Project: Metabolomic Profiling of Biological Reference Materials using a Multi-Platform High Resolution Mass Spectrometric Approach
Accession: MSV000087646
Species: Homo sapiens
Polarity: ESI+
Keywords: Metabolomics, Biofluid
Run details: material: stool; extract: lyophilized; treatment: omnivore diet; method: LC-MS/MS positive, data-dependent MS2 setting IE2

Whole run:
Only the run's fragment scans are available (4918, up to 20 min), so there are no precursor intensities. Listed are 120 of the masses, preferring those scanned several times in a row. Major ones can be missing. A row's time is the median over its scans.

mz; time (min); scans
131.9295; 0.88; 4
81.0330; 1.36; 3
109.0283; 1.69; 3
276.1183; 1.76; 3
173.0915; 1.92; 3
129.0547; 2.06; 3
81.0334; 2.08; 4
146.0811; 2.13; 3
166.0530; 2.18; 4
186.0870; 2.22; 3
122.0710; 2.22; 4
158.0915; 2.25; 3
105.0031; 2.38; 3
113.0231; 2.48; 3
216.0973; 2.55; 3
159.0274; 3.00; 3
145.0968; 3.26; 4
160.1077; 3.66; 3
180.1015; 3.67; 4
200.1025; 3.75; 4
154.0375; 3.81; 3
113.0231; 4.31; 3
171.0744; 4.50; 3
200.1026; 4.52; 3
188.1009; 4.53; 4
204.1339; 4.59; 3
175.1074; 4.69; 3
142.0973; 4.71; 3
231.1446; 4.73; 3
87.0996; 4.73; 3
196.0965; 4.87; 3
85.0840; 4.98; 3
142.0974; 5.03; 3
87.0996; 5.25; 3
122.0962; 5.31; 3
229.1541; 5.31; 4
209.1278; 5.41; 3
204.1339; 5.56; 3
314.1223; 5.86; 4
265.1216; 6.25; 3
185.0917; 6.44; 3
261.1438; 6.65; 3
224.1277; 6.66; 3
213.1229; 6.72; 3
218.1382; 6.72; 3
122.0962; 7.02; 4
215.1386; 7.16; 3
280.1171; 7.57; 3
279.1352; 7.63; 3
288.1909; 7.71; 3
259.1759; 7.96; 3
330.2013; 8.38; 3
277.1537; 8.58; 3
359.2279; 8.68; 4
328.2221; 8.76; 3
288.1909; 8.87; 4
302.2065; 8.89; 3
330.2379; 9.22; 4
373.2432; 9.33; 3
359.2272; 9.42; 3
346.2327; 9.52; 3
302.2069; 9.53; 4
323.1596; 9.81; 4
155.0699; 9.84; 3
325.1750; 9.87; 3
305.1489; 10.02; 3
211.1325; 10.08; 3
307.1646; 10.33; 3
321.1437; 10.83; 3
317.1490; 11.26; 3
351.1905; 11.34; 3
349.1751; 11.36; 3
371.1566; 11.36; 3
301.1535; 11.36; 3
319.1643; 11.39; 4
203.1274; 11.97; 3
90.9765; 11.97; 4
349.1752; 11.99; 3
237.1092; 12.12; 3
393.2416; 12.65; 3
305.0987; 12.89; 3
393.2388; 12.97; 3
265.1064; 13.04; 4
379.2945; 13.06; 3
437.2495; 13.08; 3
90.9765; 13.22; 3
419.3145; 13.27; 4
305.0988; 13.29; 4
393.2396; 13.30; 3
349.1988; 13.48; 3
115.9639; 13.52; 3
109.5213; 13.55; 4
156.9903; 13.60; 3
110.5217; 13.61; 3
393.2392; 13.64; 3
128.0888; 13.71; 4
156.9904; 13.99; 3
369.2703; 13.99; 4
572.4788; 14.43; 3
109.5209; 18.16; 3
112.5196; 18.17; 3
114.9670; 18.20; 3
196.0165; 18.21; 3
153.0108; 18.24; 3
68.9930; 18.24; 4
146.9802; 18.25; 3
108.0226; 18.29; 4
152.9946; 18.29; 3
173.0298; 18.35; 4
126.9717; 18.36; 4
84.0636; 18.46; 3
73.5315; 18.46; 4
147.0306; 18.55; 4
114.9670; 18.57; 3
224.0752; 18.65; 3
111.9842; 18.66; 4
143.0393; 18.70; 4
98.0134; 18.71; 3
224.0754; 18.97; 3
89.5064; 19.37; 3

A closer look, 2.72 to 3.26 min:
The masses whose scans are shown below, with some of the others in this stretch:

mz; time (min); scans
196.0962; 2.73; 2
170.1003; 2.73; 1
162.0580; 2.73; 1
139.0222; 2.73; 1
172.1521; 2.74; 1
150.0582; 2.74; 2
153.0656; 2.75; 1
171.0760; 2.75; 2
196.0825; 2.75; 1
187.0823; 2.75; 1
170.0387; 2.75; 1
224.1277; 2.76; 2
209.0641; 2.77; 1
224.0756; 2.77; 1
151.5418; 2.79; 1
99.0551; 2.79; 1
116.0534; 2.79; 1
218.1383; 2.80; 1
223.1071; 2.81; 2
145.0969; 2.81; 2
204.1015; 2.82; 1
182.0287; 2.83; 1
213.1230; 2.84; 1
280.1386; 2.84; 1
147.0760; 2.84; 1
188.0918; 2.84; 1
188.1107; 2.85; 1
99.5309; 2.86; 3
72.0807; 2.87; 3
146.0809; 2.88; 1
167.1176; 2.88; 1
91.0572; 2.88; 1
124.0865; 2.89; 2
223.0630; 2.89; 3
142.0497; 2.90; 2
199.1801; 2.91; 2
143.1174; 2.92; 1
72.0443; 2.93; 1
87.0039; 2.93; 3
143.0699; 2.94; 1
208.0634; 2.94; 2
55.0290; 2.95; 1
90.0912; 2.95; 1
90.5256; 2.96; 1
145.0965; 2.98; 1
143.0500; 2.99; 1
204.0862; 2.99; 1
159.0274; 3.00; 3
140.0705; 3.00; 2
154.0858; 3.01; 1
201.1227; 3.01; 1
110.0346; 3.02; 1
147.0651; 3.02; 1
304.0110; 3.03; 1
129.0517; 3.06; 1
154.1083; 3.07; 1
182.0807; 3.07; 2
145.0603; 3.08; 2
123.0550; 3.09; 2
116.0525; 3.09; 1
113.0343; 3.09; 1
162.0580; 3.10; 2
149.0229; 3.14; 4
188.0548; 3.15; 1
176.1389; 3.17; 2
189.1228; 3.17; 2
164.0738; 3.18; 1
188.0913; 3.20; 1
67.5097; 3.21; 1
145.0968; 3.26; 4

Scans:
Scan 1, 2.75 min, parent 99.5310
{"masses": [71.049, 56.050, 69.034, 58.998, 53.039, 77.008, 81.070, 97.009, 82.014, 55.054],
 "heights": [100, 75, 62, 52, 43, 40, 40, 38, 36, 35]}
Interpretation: Formula: undetermined. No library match.

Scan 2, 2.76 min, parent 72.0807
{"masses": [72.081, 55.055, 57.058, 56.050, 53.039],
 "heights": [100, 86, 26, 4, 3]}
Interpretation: Composition C4H10N+; not identified further.
Assigned peaks: 55.055: C4H7+ (loss of NH3) | 56.050: C3H6N+ (loss of CH4) | 72.081: C4H10N+ precursor

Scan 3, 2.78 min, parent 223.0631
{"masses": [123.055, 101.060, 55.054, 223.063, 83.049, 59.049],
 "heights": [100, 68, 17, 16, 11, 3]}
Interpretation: Likely metal adduct ion. This scan alone may not settle the call.

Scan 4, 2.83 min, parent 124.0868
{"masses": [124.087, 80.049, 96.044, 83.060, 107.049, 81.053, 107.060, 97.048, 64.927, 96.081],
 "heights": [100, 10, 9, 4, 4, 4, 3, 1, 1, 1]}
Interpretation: Composition C6H10N3+; not identified further.

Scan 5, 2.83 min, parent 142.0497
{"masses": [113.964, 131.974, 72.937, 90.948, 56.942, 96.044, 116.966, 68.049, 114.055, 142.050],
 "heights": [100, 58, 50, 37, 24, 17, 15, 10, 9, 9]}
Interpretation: Composition C6H8NO3+; not identified further. Another ion of the same compound would help confirm this. Much of the strong signal is not assigned to this ion.

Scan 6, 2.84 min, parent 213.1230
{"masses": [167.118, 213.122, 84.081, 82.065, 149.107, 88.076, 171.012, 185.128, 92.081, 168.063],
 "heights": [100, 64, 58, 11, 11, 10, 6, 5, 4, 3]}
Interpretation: C10H17N2O3+; most likely C10H16N2O3 as [M+H]+. No structure assigned. Class: Carboxylic acids and derivatives.
Assigned peaks: 82.065: C5H8N+ | 84.081: C5H10N+ | 88.076: C4H10NO+ | 149.107: C9H13N2+ (loss of CH2O2 + H2O) | 167.118: C9H15N2O+ (loss of CH2O2) | 185.128: C9H17N2O2+ (loss of CO) | 213.122: C10H17N2O3+ precursor

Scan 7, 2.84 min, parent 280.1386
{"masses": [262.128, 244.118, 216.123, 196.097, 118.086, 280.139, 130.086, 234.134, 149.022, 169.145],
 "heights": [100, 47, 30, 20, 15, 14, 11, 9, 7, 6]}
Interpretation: C11H22NO7+; most likely C11H21NO7 as [M+H]+. No structure assigned. Class: Carboxylic acids and derivatives.
Assigned peaks: 118.086: C5H12NO2+ | 130.086: C6H12NO2+ | 149.022: C8H5O3+ | 196.097: C10H14NO3+ | 216.123: C10H18NO4+ (loss of CH2O2 + H2O) | 234.134: C10H20NO5+ (loss of CH2O2) | 244.118: C11H18NO5+ (loss of 2 H2O) | 262.128: C11H20NO6+ (loss of H2O) | 280.139: C11H22NO7+ precursor
Ranked candidates for C11H21NO7 [M+H]+: CC(C)C(NCC(=O)C(O)C(O)C(O)CO)C(=O)O: 10% | N-(1-Deoxy-1-fructosyl)valine, CC(C)C(NCC1(O)OC(CO)C(O)C1O)C(=O)O: 8% | N-(1-deoxy-fructopyranos-1-yl)-valine betaine, CC(C)C(NCC1(O)OCC(O)C(O)C1O)C(=O)O: 8% | other: 74%

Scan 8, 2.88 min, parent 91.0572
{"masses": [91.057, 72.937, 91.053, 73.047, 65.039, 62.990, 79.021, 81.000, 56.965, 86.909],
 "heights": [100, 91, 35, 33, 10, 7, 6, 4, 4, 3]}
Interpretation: Neutral losses: H2O to 73.047. Formula: undetermined. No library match.

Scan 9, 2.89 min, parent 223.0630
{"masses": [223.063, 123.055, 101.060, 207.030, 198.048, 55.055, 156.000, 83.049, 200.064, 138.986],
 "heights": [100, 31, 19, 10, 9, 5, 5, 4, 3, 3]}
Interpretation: Likely siloxane background ion. This scan alone may not settle the call.

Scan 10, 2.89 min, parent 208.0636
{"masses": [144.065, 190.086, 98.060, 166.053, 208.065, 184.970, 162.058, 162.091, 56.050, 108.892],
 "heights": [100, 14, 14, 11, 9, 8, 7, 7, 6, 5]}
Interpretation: C7H14NO4S+; most likely C7H13NO4S as [M+H]+. No structure assigned.
Assigned peaks: 56.050: C3H6N+ | 98.060: C5H8NO+ | 144.065: C6H10NO3+ (loss of CH4OS) | 162.058: C6H12NO2S+ (loss of CH2O2) | 166.053: C5H12NO3S+ (loss of C2H2O) | 208.065: C7H14NO4S+ precursor
Ranked candidates for C7H13NO4S [M+H]+: N-Acetylmethionine sulfoxide, CC(=O)NC(CCS(C)=O)C(=O)O: 23% | other: 77%

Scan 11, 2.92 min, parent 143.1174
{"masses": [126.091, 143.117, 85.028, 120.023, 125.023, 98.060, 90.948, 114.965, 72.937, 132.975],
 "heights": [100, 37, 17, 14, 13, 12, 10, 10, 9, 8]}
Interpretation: Composition C7H15N2O+; not identified further.
Assigned peaks: 98.060: C5H8NO+ (loss of C2H7N) | 126.091: C7H12NO+ (loss of NH3) | 143.117: C7H15N2O+ precursor
Ranked candidates for C7H14N2O [M+H]+: N-(3-aminopropyl)-2-methylprop-2-enamide, C=C(C)C(=O)NCCCN: 8% | N-(3-aminopropyl)cyclopropanecarboxamide, NCCCNC(=O)C1CC1: 6% | other: 86%

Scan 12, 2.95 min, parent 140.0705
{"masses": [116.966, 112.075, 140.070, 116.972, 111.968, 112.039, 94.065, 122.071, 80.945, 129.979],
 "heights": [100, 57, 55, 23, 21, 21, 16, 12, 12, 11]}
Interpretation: Best ion formula, uncertain: C7H10NO2+.

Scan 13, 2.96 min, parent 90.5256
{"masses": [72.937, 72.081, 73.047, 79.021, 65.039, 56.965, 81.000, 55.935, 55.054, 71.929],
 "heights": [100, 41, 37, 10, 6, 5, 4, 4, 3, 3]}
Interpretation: Formula: undetermined. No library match.

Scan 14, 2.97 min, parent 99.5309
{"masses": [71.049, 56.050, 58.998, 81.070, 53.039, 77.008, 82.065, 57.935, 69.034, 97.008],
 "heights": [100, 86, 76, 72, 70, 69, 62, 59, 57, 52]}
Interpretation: Formula: undetermined. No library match.

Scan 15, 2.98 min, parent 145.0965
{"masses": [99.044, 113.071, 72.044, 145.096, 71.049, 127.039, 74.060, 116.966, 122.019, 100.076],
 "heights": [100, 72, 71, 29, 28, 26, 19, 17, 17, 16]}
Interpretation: Composition C6H13N2O2+; not identified further.
Assigned peaks: 71.049: C4H7O+ (loss of C2H6N2O) | 72.044: C3H6NO+ (loss of C3H7NO) | 74.060: C3H8NO+ (loss of C3H5NO) | 99.044: C5H7O2+ (loss of CH6N2) | 100.076: C5H10NO+ (loss of CH3NO) | 113.071: C5H9N2O+ (loss of CH4O) | 145.096: C6H13N2O2+ precursor

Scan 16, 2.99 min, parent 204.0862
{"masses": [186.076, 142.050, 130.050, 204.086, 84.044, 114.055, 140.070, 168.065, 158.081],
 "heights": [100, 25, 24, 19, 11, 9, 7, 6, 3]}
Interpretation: Composition C8H14NO5+; not identified further. Class: Carboxylic acids and derivatives.
Assigned peaks: 84.044: C4H6NO+ | 114.055: C5H8NO2+ (loss of C3H6O3) | 130.050: C5H8NO3+ (loss of C3H6O2) | 140.070: C7H10NO2+ (loss of CH2O2 + H2O) | 142.050: C6H8NO3+ (loss of C2H6O2) | 168.065: C8H10NO3+ (loss of 2 H2O) | 186.076: C8H12NO4+ (loss of H2O) | 204.086: C8H14NO5+ precursor

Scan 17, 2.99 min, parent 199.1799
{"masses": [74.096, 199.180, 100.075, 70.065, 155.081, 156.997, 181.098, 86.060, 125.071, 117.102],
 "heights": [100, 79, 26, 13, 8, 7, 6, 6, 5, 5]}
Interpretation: C11H23N2O+; most likely C11H22N2O as [M+H]+. No structure assigned. Class: Organic carbonic acids and derivatives.
Assigned peaks: 70.065: C4H8N+ | 74.096: C4H12N+ | 86.060: C4H8NO+ | 100.075: C5H10NO+ (loss of C6H13N) | 117.102: C5H13N2O+ (loss of C6H10) | 199.180: C11H23N2O+ precursor
Ranked candidates for C11H22N2O [M+H]+: 3-cyclohexyl-1,1-diethylurea, CCN(CC)C(=O)NC1CCCCC1: 20% | other: 80%

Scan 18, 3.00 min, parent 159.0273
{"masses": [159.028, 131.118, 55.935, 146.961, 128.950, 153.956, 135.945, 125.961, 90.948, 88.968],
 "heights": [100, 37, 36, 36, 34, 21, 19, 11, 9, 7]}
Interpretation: Likely inorganic or metal-containing ion.

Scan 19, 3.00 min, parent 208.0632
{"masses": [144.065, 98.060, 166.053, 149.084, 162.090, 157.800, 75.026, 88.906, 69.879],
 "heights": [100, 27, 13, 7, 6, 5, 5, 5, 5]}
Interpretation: C7H14NO4S+; most likely C7H13NO4S as [M+H]+. No structure assigned. Class: Carboxylic acids and derivatives.
Assigned peaks: 75.026: C3H7S+ | 98.060: C5H8NO+ | 144.065: C6H10NO3+ (loss of CH4OS) | 166.053: C5H12NO3S+ (loss of C2H2O)
Ranked candidates for C7H13NO4S [M+H]+: N-Acetylmethionine sulfoxide, CC(=O)NC(CCS(C)=O)C(=O)O: 23% | other: 77%

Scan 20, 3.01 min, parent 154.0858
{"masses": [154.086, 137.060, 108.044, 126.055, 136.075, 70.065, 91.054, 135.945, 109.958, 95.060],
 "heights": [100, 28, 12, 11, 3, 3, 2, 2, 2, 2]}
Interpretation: Composition C8H12NO2+; not identified further.
Assigned peaks: 70.065: C4H8N+ (loss of C4H4O2) | 91.054: C7H7+ (loss of CH5NO2) | 108.044: C6H6NO+ (loss of C2H6O) | 126.055: C6H8NO2+ (loss of C2H4) | 136.075: C8H10NO+ (loss of H2O) | 137.060: C8H9O2+ (loss of NH3) | 154.086: C8H12NO2+ precursor

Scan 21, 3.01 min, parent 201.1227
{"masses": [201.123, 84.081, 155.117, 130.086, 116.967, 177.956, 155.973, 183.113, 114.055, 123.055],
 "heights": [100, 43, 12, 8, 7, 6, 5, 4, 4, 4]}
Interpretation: C9H17N2O3+; most likely C9H16N2O3 as [M+H]+. No structure assigned. Class: Carboxylic acids and derivatives.
Assigned peaks: 84.081: C5H10N+ | 114.055: C5H8NO2+ (loss of C4H9NO) | 123.055: C6H7N2O+ | 130.086: C6H12NO2+ (loss of C3H5NO) | 155.117: C8H15N2O+ (loss of CH2O2) | 183.113: C9H15N2O2+ (loss of H2O) | 201.123: C9H17N2O3+ precursor
Ranked candidates for C9H16N2O3 [M+H]+: 2-(piperidine-2-carbonylamino)propanoic acid, CC(NC(=O)C1CCCCN1)C(=O)O: 10% | other: 90%

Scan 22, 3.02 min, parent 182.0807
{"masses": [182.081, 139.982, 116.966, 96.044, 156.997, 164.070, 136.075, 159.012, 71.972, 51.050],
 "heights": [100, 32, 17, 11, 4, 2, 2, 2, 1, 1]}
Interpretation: Composition C9H12NO3+; not identified further. This scan alone may not settle the call.

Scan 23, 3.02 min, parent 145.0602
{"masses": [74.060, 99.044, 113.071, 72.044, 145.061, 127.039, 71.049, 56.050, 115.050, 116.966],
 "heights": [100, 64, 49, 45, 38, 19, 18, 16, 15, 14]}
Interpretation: C5H9N2O3+; most likely C5H8N2O3 as [M+H]+. No structure assigned.
Assigned peaks: 56.050: C3H6N+ (loss of C2H3NO3) | 71.049: C4H7O+ (loss of CH2N2O2) | 72.044: C3H6NO+ (loss of C2H3NO2) | 74.060: C3H8NO+ (loss of C2HNO2) | 115.050: C4H7N2O2+ (loss of CH2O) | 145.061: C5H9N2O3+ precursor

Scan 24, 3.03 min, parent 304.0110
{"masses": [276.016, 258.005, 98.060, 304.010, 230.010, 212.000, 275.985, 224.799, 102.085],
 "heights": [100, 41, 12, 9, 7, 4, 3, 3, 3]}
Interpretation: Neutral losses: CO to 276.016, CH2O2 to 258.005. By mass alone: 98.060 C5H8NO+. Formula: undetermined. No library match.

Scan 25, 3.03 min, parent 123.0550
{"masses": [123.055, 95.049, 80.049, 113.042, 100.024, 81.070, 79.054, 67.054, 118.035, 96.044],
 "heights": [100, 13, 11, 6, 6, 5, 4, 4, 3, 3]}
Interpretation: C6H7N2O+; most likely C6H6N2O as [M+H]+. No structure assigned.

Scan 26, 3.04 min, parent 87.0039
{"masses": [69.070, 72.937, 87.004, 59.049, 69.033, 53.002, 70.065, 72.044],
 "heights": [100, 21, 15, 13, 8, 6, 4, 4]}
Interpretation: Formula: undetermined. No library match.

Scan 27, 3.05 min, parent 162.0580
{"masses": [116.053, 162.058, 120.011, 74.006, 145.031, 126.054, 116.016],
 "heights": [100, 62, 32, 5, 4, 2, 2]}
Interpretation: Tentatively S-allyl-L-cysteine, C=CCSCC(N)C(=O)O (C6H11NO2S, [M+H]+).
Assigned peaks: 74.006: C2H4NS+ (loss of C4H8O2) | 116.053: C5H10NS+ (loss of CH2O2) | 120.011: C3H6NO2S+ (loss of C3H6) | 145.031: C6H9O2S+ (loss of NH3) | 162.058: C6H12NO2S+ precursor
Ranked candidates for C6H11NO2S [M+H]+: S-allyl-L-cysteine, C=CCSCC(N)C(=O)O: 58% | 6-methylthiomorpholine-3-carboxylic acid, CC1CNC(C(=O)O)CS1: 5% | 5-methylthiomorpholine-3-carboxylic acid, CC1CSCC(C(=O)O)N1: 3% | other: 34%

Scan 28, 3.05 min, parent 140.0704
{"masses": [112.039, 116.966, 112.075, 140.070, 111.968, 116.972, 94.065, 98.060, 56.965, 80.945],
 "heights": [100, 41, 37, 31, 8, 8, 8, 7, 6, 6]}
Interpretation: Composition C7H10NO2+; not identified further.
Assigned peaks: 94.065: C6H8N+ (loss of CH2O2) | 98.060: C5H8NO+ (loss of C2H2O) | 112.039: C5H6NO2+ (loss of C2H4) | 112.075: C6H10NO+ (loss of CO) | 140.070: C7H10NO2+ precursor

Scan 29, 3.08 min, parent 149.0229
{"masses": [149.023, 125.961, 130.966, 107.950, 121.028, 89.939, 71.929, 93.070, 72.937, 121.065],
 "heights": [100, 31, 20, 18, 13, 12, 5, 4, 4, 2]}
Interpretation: Likely inorganic or metal-containing ion.

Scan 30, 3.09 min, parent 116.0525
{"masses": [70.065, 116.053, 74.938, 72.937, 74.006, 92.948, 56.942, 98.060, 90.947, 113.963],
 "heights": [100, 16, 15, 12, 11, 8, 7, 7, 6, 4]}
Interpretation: Composition C5H10NS+; not identified further. May be an in-source fragment.
Assigned peaks: 70.065: C4H8N+ (loss of CH2S) | 74.006: C2H4NS+ (loss of C3H6) | 116.053: C5H10NS+ precursor

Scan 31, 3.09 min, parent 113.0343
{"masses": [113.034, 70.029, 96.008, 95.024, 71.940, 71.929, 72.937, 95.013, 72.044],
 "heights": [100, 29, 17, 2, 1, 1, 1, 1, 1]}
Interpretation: [M+H]+ of C4H4N2O2, probably Uracil, O=c1cc[nH]c(=O)[nH]1. Class: Diazines.
Assigned peaks: 70.029: C3H4NO+ (loss of HNCO) | 95.024: C4H3N2O+ (loss of H2O) | 96.008: C4H2NO2+ (loss of NH3) | 113.034: C4H5N2O2+ precursor
Ranked candidates for C4H4N2O2 [M+H]+: Uracil, O=c1cc[nH]c(=O)[nH]1: 79% | other: 21%

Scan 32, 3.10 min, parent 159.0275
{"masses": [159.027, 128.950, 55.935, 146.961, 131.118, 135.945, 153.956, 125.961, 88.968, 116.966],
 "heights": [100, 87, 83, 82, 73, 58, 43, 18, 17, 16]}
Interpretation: Likely inorganic or metal-containing ion.

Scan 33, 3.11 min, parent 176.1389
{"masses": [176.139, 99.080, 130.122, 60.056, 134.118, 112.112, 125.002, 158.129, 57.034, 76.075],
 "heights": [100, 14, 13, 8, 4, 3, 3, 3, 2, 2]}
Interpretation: C7H18N3O2+; most likely C7H17N3O2 as [M+H]+. No structure assigned. Class: Organonitrogen compounds.
Assigned peaks: 57.034: C3H5O+ | 76.075: C3H10NO+ | 99.080: C6H11O+ (loss of CH7N3O) | 134.118: C6H16NO2+ (loss of CH2N2) | 158.129: C7H16N3O+ (loss of H2O) | 176.139: C7H18N3O2+ precursor

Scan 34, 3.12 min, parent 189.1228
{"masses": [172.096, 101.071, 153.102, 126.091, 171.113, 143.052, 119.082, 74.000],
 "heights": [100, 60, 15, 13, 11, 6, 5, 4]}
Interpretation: C8H17N2O3+; most likely C8H16N2O3 as [M+H]+. No structure assigned. Class: Carboxylic acids and derivatives.
Assigned peaks: 101.071: C4H9N2O+ (loss of C4H8O2) | 119.082: C4H11N2O2+ (loss of C4H6O) | 126.091: C7H12NO+ (loss of CH5NO2) | 153.102: C8H13N2O+ (loss of 2 H2O) | 171.113: C8H15N2O2+ (loss of H2O) | 172.096: C8H14NO3+ (loss of NH3)
Ranked candidates for C8H16N2O3 [M+H]+: 4-amino-2-(butanoylamino)butanoic acid, CCCC(=O)NC(CCN)C(=O)O (in silico): 17% | other: 83%

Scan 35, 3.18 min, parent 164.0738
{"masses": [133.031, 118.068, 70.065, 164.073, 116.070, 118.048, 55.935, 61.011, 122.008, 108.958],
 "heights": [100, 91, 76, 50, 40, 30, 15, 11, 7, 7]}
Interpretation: Composition C6H14NO2S+; not identified further. Class: Carboxylic acids and derivatives.
Assigned peaks: 61.011: C2H5S+ | 70.065: C4H8N+ (loss of C2H6O2S) | 116.070: C5H10NO2+ (loss of CH4S) | 118.068: C5H12NS+ (loss of CH2O2) | 133.031: C5H9O2S+ (loss of CH5N) | 164.073: C6H14NO2S+ precursor

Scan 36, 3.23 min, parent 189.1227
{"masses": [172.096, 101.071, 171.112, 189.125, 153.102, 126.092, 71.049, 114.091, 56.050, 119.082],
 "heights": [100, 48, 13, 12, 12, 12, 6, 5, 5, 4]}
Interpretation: C8H17N2O3+; most likely C8H16N2O3 as [M+H]+. No structure assigned. Class: Carboxylic acids and derivatives.
Assigned peaks: 56.050: C3H6N+ | 71.049: C4H7O+ | 101.071: C4H9N2O+ (loss of C4H8O2) | 114.091: C6H12NO+ (loss of C2H5NO2) | 119.082: C4H11N2O2+ (loss of C4H6O) | 126.092: C7H12NO+ (loss of CH5NO2) | 153.102: C8H13N2O+ (loss of 2 H2O) | 171.112: C8H15N2O2+ (loss of H2O) | 172.096: C8H14NO3+ (loss of NH3) | 189.125: C8H17N2O3+ precursor
Ranked candidates for C8H16N2O3 [M+H]+: 4-amino-2-(butanoylamino)butanoic acid, CCCC(=O)NC(CCN)C(=O)O (in silico): 17% | other: 83%

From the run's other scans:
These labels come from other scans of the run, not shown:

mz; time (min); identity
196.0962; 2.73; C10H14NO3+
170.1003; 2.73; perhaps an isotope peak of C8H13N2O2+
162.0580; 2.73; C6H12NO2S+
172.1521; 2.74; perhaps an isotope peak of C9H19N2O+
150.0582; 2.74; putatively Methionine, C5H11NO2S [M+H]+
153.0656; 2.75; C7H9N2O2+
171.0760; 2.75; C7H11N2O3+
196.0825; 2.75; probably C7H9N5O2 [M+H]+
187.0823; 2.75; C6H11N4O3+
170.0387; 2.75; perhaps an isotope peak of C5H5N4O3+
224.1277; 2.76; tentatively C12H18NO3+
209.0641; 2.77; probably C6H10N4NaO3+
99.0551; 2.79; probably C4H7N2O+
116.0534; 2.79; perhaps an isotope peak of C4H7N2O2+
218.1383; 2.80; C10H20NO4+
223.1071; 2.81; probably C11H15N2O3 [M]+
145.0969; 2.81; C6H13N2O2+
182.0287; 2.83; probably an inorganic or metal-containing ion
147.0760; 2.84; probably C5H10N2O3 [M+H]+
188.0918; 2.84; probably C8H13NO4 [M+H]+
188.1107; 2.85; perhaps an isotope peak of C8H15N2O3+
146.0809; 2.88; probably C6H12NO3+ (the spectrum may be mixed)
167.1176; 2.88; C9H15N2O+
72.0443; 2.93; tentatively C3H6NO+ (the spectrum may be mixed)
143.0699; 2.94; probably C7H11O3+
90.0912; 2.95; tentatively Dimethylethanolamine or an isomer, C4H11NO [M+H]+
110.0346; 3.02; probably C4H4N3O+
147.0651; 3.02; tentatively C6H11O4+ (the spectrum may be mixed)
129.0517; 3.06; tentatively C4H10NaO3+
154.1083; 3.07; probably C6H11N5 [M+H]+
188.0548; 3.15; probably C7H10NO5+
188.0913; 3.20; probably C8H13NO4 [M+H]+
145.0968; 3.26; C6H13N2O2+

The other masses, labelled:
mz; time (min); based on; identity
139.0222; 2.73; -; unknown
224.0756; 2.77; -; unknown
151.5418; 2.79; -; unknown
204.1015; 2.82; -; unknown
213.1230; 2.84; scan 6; probably C10H16N2O3 [M+H]+
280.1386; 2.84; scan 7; probably C11H21NO7 [M+H]+
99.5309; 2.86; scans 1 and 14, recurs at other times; unknown (perhaps background, or a peak's tail)
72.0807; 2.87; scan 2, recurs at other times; C4H10N+ (perhaps background, or a peak's tail)
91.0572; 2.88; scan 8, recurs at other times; unknown (perhaps background, or a peak's tail)
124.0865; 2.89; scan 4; probably C6H10N3+
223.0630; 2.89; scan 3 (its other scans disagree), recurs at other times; probably a metal adduct ion (perhaps background, or a peak's tail)
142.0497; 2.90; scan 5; probably C6H8NO3+ (the spectrum may be mixed)
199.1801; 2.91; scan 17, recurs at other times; probably C11H22N2O [M+H]+ (perhaps background, or a peak's tail)
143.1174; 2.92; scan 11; C7H15N2O+
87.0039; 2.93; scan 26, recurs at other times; unknown (perhaps background, or a peak's tail)
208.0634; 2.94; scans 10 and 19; probably C7H13NO4S [M+H]+
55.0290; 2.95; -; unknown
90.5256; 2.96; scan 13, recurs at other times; unknown (perhaps background, or a peak's tail)
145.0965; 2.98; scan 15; C6H13N2O2+
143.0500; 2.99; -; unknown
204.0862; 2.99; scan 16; C8H14NO5+
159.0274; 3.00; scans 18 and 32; probably an inorganic or metal-containing ion
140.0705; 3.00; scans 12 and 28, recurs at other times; tentatively C7H10NO2+ (perhaps background, or a peak's tail)
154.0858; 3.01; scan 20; C8H12NO2+
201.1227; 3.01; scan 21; probably C9H16N2O3 [M+H]+
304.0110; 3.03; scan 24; unknown
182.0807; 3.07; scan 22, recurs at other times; probably C9H12NO3+ (perhaps background, or a peak's tail)
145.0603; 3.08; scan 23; probably C5H8N2O3 [M+H]+
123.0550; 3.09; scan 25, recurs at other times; probably C6H6N2O [M+H]+ (perhaps background, or a peak's tail)
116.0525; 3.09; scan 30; C5H10NS+
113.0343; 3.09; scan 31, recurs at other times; likely Uracil, C4H4N2O2 [M+H]+ (perhaps background, or a peak's tail)
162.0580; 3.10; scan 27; tentatively S-allyl-L-cysteine, C6H11NO2S [M+H]+
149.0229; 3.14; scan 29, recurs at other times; probably an inorganic or metal-containing ion (perhaps background, or a peak's tail)
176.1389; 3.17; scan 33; probably C7H17N3O2 [M+H]+
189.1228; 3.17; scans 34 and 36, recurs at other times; probably C8H16N2O3 [M+H]+ (perhaps background, or a peak's tail)
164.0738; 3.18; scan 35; C6H14NO2S+
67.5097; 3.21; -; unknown